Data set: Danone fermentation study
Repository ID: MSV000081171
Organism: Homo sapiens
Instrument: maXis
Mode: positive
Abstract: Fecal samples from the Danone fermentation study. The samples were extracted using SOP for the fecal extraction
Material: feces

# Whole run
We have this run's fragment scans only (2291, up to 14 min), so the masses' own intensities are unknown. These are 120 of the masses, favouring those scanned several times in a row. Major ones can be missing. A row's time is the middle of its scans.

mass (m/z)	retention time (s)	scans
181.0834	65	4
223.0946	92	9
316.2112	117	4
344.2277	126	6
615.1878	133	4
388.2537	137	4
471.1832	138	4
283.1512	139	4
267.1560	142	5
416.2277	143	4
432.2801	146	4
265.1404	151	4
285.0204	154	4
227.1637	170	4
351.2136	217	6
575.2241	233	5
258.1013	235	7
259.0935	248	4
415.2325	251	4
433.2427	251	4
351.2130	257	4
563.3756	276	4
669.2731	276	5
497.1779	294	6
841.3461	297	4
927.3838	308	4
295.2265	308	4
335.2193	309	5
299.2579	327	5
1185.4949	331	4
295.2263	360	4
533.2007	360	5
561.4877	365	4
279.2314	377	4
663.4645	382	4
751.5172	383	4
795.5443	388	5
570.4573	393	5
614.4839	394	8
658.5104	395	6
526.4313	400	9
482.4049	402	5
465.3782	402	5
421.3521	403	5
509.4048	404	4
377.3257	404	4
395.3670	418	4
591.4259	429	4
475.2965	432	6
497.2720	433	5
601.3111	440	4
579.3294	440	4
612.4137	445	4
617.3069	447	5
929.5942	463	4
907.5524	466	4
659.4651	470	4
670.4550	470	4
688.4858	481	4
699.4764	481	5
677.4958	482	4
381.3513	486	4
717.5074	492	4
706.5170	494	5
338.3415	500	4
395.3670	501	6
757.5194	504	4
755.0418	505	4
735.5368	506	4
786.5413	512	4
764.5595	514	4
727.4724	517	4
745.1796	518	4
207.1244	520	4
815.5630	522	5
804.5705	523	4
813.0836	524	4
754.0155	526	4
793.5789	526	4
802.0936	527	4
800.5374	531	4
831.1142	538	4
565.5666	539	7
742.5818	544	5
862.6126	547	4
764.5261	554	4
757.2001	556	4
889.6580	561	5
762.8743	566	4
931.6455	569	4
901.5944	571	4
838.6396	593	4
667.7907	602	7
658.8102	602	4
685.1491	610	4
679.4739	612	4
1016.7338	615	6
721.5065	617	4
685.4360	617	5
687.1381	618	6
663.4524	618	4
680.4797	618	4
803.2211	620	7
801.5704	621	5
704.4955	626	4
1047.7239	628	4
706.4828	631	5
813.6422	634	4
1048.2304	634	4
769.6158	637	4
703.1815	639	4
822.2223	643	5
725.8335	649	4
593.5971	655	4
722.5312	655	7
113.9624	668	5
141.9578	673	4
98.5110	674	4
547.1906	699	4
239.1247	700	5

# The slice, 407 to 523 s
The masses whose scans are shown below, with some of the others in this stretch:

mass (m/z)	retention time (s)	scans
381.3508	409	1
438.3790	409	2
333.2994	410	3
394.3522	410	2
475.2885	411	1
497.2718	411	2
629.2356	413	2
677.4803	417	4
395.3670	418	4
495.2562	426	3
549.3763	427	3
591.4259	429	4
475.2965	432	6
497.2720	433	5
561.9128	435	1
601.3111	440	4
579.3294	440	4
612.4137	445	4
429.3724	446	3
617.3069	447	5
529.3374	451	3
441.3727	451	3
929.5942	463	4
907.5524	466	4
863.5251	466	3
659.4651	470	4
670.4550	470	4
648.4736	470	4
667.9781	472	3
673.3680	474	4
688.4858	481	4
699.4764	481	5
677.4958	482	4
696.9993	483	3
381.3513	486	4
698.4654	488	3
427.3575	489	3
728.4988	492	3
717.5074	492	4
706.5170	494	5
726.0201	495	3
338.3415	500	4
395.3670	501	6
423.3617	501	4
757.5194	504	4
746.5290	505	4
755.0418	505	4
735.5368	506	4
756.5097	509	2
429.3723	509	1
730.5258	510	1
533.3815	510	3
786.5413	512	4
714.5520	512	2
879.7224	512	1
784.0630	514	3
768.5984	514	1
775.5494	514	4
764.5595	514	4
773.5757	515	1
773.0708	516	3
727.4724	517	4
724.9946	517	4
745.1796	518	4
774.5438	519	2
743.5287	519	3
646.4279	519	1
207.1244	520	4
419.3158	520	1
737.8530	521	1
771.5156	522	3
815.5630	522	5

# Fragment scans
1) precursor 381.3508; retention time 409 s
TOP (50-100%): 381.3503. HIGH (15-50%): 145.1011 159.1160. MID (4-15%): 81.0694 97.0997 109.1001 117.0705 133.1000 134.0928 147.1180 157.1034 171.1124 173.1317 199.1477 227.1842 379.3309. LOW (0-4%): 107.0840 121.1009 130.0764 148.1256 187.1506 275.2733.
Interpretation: Ion formula probably C28H45+.

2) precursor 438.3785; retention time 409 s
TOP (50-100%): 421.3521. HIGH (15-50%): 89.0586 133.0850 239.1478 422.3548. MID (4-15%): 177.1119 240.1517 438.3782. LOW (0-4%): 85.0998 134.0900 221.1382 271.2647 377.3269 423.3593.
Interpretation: Ion formula C23H52NO6+; adduct and structure open. This scan alone may not settle the call.

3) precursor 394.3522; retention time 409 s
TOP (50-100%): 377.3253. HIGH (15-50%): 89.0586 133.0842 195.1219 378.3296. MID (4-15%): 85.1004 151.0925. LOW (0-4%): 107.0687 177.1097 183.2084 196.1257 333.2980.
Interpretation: Likely formula C21H44O5 ([M+NH4]+, ion C21H48NO5+).

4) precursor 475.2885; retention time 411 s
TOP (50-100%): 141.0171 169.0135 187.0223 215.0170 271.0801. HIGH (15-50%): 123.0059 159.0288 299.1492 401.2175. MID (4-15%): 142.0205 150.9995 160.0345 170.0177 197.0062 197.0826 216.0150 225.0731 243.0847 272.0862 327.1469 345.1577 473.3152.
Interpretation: Likely formula C24H42O9 ([M+H]+, ion C24H43O9+). (p = 0.97). Likely class: Carboxylic acids and derivatives.
Candidates for C24H42O9 [M+H]+, with the chance of each:
- 0.15 CCCCOC(=O)CC(C(=O)OCCCC)C(C(=O)OCCCC)C(O)C(=O)OCCCC (in silico)
- 0.85 other
Peak formulas, by exact mass:
- 141.0171 = C6H5O4+
- 187.0223 = C7H7O6+
- 197.0062 = C8H5O6+
- 215.0170 = C8H7O7+
- 225.0731 = C11H13O5+
- 243.0847 = C11H15O6+

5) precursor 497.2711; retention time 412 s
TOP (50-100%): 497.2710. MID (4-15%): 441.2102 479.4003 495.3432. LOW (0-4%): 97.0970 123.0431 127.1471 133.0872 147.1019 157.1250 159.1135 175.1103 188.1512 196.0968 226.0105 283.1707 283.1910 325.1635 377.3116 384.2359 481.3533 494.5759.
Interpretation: Comes out with scan 4, and the two masses fit one molecule, C24H42O9, as [M+H]+ there and [M+Na]+ here. From this scan alone: Small ions: 127.1471 C9H19+, 123.0431 C7H7O2+.

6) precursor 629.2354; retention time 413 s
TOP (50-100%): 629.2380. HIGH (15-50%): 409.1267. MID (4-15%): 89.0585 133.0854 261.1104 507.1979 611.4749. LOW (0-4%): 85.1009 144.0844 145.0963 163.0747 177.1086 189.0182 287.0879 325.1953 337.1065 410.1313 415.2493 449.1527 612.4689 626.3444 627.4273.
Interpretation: Small ions: 133.0854 C6H13O3+, 89.0585 C4H9O2+, 85.1009 C6H13+. Possible markers: 133.0854 (polyethylene glycol unit), 89.0585 (polyethylene glycol unit).

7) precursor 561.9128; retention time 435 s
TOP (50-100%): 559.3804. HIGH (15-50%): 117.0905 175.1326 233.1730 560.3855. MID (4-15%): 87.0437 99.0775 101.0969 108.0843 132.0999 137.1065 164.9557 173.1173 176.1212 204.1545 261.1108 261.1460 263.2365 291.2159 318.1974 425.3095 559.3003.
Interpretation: Small ions: 137.1065 C8H13N2+, 117.0905 C6H13O2+, 87.0437 C4H7O2+.

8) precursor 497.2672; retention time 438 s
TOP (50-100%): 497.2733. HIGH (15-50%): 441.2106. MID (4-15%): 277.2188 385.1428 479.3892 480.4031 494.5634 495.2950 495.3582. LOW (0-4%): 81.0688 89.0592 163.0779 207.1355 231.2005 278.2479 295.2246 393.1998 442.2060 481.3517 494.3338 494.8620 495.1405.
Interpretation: Small ions: 89.0592 C4H9O2+, 81.0688 C6H9+. Possible markers: 89.0592 (polyethylene glycol unit).

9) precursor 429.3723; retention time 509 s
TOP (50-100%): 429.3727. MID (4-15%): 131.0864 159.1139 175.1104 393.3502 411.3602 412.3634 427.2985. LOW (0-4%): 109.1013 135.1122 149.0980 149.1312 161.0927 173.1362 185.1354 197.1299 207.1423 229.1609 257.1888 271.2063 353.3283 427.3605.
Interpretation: Small ions: 149.1312 C11H17+.

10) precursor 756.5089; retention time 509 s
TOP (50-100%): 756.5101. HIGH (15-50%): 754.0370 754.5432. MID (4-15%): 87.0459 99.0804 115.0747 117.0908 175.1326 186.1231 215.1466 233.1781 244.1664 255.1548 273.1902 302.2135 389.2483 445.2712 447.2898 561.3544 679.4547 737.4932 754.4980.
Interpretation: Small ions: 117.0908 C6H13O2+, 115.0747 C6H11O2+, 99.0804 C6H11O+.

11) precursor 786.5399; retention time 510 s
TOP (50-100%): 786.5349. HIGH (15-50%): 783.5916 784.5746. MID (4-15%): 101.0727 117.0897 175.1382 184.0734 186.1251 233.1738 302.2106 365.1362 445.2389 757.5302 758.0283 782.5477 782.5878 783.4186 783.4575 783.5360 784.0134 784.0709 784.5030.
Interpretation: Ion formula probably C46H77NO7P+. This scan alone may not settle the call.

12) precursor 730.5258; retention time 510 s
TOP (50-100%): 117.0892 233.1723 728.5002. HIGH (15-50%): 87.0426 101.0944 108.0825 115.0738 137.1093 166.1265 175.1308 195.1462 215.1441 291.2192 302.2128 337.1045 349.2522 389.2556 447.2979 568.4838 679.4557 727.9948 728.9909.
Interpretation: Small ions: 87.0426 C4H7O2+.

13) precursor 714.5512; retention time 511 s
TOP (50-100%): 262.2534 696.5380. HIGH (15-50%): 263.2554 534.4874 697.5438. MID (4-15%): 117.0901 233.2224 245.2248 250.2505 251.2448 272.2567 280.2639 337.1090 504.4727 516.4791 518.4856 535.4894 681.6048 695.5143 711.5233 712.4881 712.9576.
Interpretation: Ion formula C40H76NO9+; adduct and structure open. This scan alone may not settle the call.

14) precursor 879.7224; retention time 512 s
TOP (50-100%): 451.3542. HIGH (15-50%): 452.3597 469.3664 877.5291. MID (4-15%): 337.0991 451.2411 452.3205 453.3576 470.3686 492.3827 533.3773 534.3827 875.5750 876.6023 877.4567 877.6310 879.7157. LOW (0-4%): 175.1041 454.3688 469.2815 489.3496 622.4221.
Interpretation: Ion formula probably C58H96NaO4+. (p = 0.88). Likely class: Steroids and steroid derivatives.
Peak formulas, by exact mass:
- 451.3542 = C31H47O2+
- 879.7157 = C58H96NaO4+ (precursor)

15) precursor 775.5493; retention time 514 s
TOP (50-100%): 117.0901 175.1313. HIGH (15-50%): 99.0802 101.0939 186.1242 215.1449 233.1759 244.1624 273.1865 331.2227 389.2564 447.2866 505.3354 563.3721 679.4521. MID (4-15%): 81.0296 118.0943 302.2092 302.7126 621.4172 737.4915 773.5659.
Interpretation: Small ions: 117.0901 C6H13O2+, 99.0802 C6H11O+.

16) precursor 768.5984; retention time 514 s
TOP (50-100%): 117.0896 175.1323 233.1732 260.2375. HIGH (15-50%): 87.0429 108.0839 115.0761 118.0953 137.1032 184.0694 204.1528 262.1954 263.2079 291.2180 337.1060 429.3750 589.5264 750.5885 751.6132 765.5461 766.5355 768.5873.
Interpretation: Ion formula probably C44H82NO9+. This scan alone may not settle the call.

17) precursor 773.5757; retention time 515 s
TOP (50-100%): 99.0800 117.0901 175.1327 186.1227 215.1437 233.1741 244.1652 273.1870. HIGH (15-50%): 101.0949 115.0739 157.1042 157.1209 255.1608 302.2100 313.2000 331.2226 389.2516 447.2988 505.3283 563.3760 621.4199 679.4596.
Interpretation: Small ions: 157.1209 C9H17O2+, 117.0901 C6H13O2+, 99.0800 C6H11O+.

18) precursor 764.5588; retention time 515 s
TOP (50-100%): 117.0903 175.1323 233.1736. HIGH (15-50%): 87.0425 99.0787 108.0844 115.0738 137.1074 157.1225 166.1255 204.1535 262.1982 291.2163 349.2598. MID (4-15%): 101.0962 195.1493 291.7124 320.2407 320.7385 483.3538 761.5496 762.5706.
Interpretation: Tentatively the lipid PC 36:4 (C44H80NO8P, [M+H-H2O]+). This scan alone may not settle the call. (p = 0.68).
Peak formulas, by exact mass:
- 87.0425 = C4H7O2+
- 99.0787 = C6H11O+
- 115.0738 = C6H11O2+
- 117.0903 = C6H13O2+
- 233.1736 = C12H25O4+
- 262.1982 = C13H28NO4+
- 291.2163 = C18H29NO2+•
- 349.2598 = C21H35NO3+•
- 483.3538 = C28H52O4P+

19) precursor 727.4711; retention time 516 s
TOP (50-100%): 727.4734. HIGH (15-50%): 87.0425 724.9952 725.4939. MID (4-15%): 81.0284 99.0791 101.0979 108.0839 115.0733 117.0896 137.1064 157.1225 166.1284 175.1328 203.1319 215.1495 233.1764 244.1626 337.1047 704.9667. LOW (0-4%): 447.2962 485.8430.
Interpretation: Small ions: 137.1064 C8H13N2+, 87.0425 C4H7O2+.

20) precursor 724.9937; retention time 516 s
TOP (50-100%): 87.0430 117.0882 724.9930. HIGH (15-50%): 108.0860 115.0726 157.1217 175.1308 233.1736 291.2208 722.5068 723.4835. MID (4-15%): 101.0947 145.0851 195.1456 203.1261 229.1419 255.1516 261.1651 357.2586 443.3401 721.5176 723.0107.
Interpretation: Small ions: 157.1217 C9H17O2+, 145.0851 C7H13O3+, 87.0430 C4H7O2+.

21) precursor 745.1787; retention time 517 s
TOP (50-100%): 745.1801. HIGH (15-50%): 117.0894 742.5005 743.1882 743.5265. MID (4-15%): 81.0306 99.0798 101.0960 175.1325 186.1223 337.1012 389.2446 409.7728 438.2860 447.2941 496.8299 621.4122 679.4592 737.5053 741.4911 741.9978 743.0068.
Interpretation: Small ions: 101.0960 C6H13O+, 99.0798 C6H11O+.

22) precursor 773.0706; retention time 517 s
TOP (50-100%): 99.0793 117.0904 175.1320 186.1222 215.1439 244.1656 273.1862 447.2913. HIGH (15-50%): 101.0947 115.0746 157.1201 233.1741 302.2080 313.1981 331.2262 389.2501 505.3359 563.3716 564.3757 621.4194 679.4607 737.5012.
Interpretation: Small ions: 117.0904 C6H13O2+, 115.0746 C6H11O2+.

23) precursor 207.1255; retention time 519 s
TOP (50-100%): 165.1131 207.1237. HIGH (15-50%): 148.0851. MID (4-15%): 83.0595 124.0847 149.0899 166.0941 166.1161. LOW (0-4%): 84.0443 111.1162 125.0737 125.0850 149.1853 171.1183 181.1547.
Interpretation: Losses from the precursor: C2H2O to 165.1131.

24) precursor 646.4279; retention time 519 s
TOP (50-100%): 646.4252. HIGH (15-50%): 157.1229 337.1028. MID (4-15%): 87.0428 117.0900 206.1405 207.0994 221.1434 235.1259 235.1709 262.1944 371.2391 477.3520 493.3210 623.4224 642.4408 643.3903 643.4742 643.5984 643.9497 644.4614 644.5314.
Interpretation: Small ions: 117.0900 C6H13O2+, 87.0428 C4H7O2+.

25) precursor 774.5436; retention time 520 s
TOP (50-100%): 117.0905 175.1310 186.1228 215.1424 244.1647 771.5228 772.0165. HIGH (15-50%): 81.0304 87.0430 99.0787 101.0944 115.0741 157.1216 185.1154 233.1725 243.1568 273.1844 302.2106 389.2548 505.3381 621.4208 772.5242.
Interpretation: Small ions: 157.1216 C9H17O2+, 117.0905 C6H13O2+, 87.0430 C4H7O2+.

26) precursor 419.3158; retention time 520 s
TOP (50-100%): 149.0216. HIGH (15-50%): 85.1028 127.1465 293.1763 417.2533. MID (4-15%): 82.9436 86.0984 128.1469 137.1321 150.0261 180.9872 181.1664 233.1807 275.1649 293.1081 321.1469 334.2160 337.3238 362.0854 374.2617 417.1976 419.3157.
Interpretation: Likely formula C26H42O4 ([M+H]+, ion C26H43O4+). This scan alone may not settle the call. (p = 0.81).
Candidates for C26H42O4 [M+H]+, with the chance of each:
- 0.23 Diisononyl phthalate, CC(C)CCCCCCOC(=O)c1ccccc1C(=O)OCCCCCCC(C)C
- 0.04 bis(4,5-dimethylheptyl) benzene-1,2-dicarboxylate, CCC(C)C(C)CCCOC(=O)c1ccccc1C(=O)OCCCC(C)C(C)CC
- 0.03 CCCC(C)(C)CCCOC(=O)c1ccccc1C(=O)OCCCC(C)CC(C)C
- 0.03 Bis(3,5,5-trimethylhexyl) phthalate, CC(CCOC(=O)c1ccccc1C(=O)OCCC(C)CC(C)(C)C)CC(C)(C)C
- 0.67 other
Peak formulas, by exact mass:
- 127.1465 = C9H19+
- 137.1321 = C10H17+
- 149.0216 = C8H5O3+
- 419.3157 = C26H43O4+ (precursor)

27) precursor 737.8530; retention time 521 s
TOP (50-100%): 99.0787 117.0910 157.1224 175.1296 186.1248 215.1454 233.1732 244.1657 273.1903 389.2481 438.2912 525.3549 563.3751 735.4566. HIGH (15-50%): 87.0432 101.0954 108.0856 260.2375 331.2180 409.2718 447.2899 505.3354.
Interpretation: Small ions: 101.0954 C6H13O+, 87.0432 C4H7O2+.

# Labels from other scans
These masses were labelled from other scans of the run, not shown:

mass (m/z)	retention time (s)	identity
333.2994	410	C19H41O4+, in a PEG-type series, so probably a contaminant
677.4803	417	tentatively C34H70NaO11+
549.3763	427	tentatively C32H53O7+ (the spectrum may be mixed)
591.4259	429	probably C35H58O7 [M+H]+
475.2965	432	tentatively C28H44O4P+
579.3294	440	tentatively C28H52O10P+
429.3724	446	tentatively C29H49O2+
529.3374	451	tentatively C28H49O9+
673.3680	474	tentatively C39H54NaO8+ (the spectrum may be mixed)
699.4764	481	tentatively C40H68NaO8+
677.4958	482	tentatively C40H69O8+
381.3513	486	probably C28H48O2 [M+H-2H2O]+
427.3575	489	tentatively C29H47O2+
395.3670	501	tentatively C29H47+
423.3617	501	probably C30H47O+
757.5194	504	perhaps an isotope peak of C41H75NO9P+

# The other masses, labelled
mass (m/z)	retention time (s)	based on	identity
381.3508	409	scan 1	tentatively C28H45+
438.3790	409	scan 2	probably C23H52NO6+, in a PEG-type series, so probably a contaminant
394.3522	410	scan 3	probably C21H44O5 [M+NH4]+, in a PEG-type series, so probably a contaminant
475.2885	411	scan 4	probably C24H42O9 [M+H]+
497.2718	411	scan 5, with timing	probably [M+Na]+ of the molecule that gives 475.2885 (C24H42O9)
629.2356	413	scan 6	unknown
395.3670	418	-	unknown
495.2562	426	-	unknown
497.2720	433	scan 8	unknown
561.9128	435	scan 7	unknown
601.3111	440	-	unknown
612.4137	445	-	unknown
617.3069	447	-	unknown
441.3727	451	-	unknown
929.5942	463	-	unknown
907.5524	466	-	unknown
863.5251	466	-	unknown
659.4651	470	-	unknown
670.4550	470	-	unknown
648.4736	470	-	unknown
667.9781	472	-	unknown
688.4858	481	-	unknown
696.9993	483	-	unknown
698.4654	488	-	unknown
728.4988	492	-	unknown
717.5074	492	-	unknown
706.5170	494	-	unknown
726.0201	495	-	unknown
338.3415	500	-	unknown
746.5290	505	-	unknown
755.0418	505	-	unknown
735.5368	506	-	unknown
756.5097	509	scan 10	unknown
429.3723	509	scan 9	unknown
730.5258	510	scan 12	unknown
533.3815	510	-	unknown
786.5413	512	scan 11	tentatively C46H77NO7P+
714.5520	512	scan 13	probably C40H76NO9+
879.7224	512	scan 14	tentatively C58H96NaO4+
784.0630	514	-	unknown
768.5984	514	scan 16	tentatively C44H82NO9+
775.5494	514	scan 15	unknown
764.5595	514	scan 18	tentatively PC 36:4, C44H80NO8P [M+H-H2O]+
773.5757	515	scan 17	unknown
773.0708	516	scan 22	unknown
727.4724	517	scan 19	unknown
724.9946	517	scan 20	unknown
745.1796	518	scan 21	unknown
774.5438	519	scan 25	unknown
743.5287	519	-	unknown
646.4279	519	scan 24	unknown
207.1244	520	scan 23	unknown
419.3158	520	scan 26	probably C26H42O4 [M+H]+
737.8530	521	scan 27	unknown
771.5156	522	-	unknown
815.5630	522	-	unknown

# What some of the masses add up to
- At 411 s, 2 masses probably come from one molecule, C24H42O9: 475.2885 [M+H]+ and 497.2718 [M+Na]+.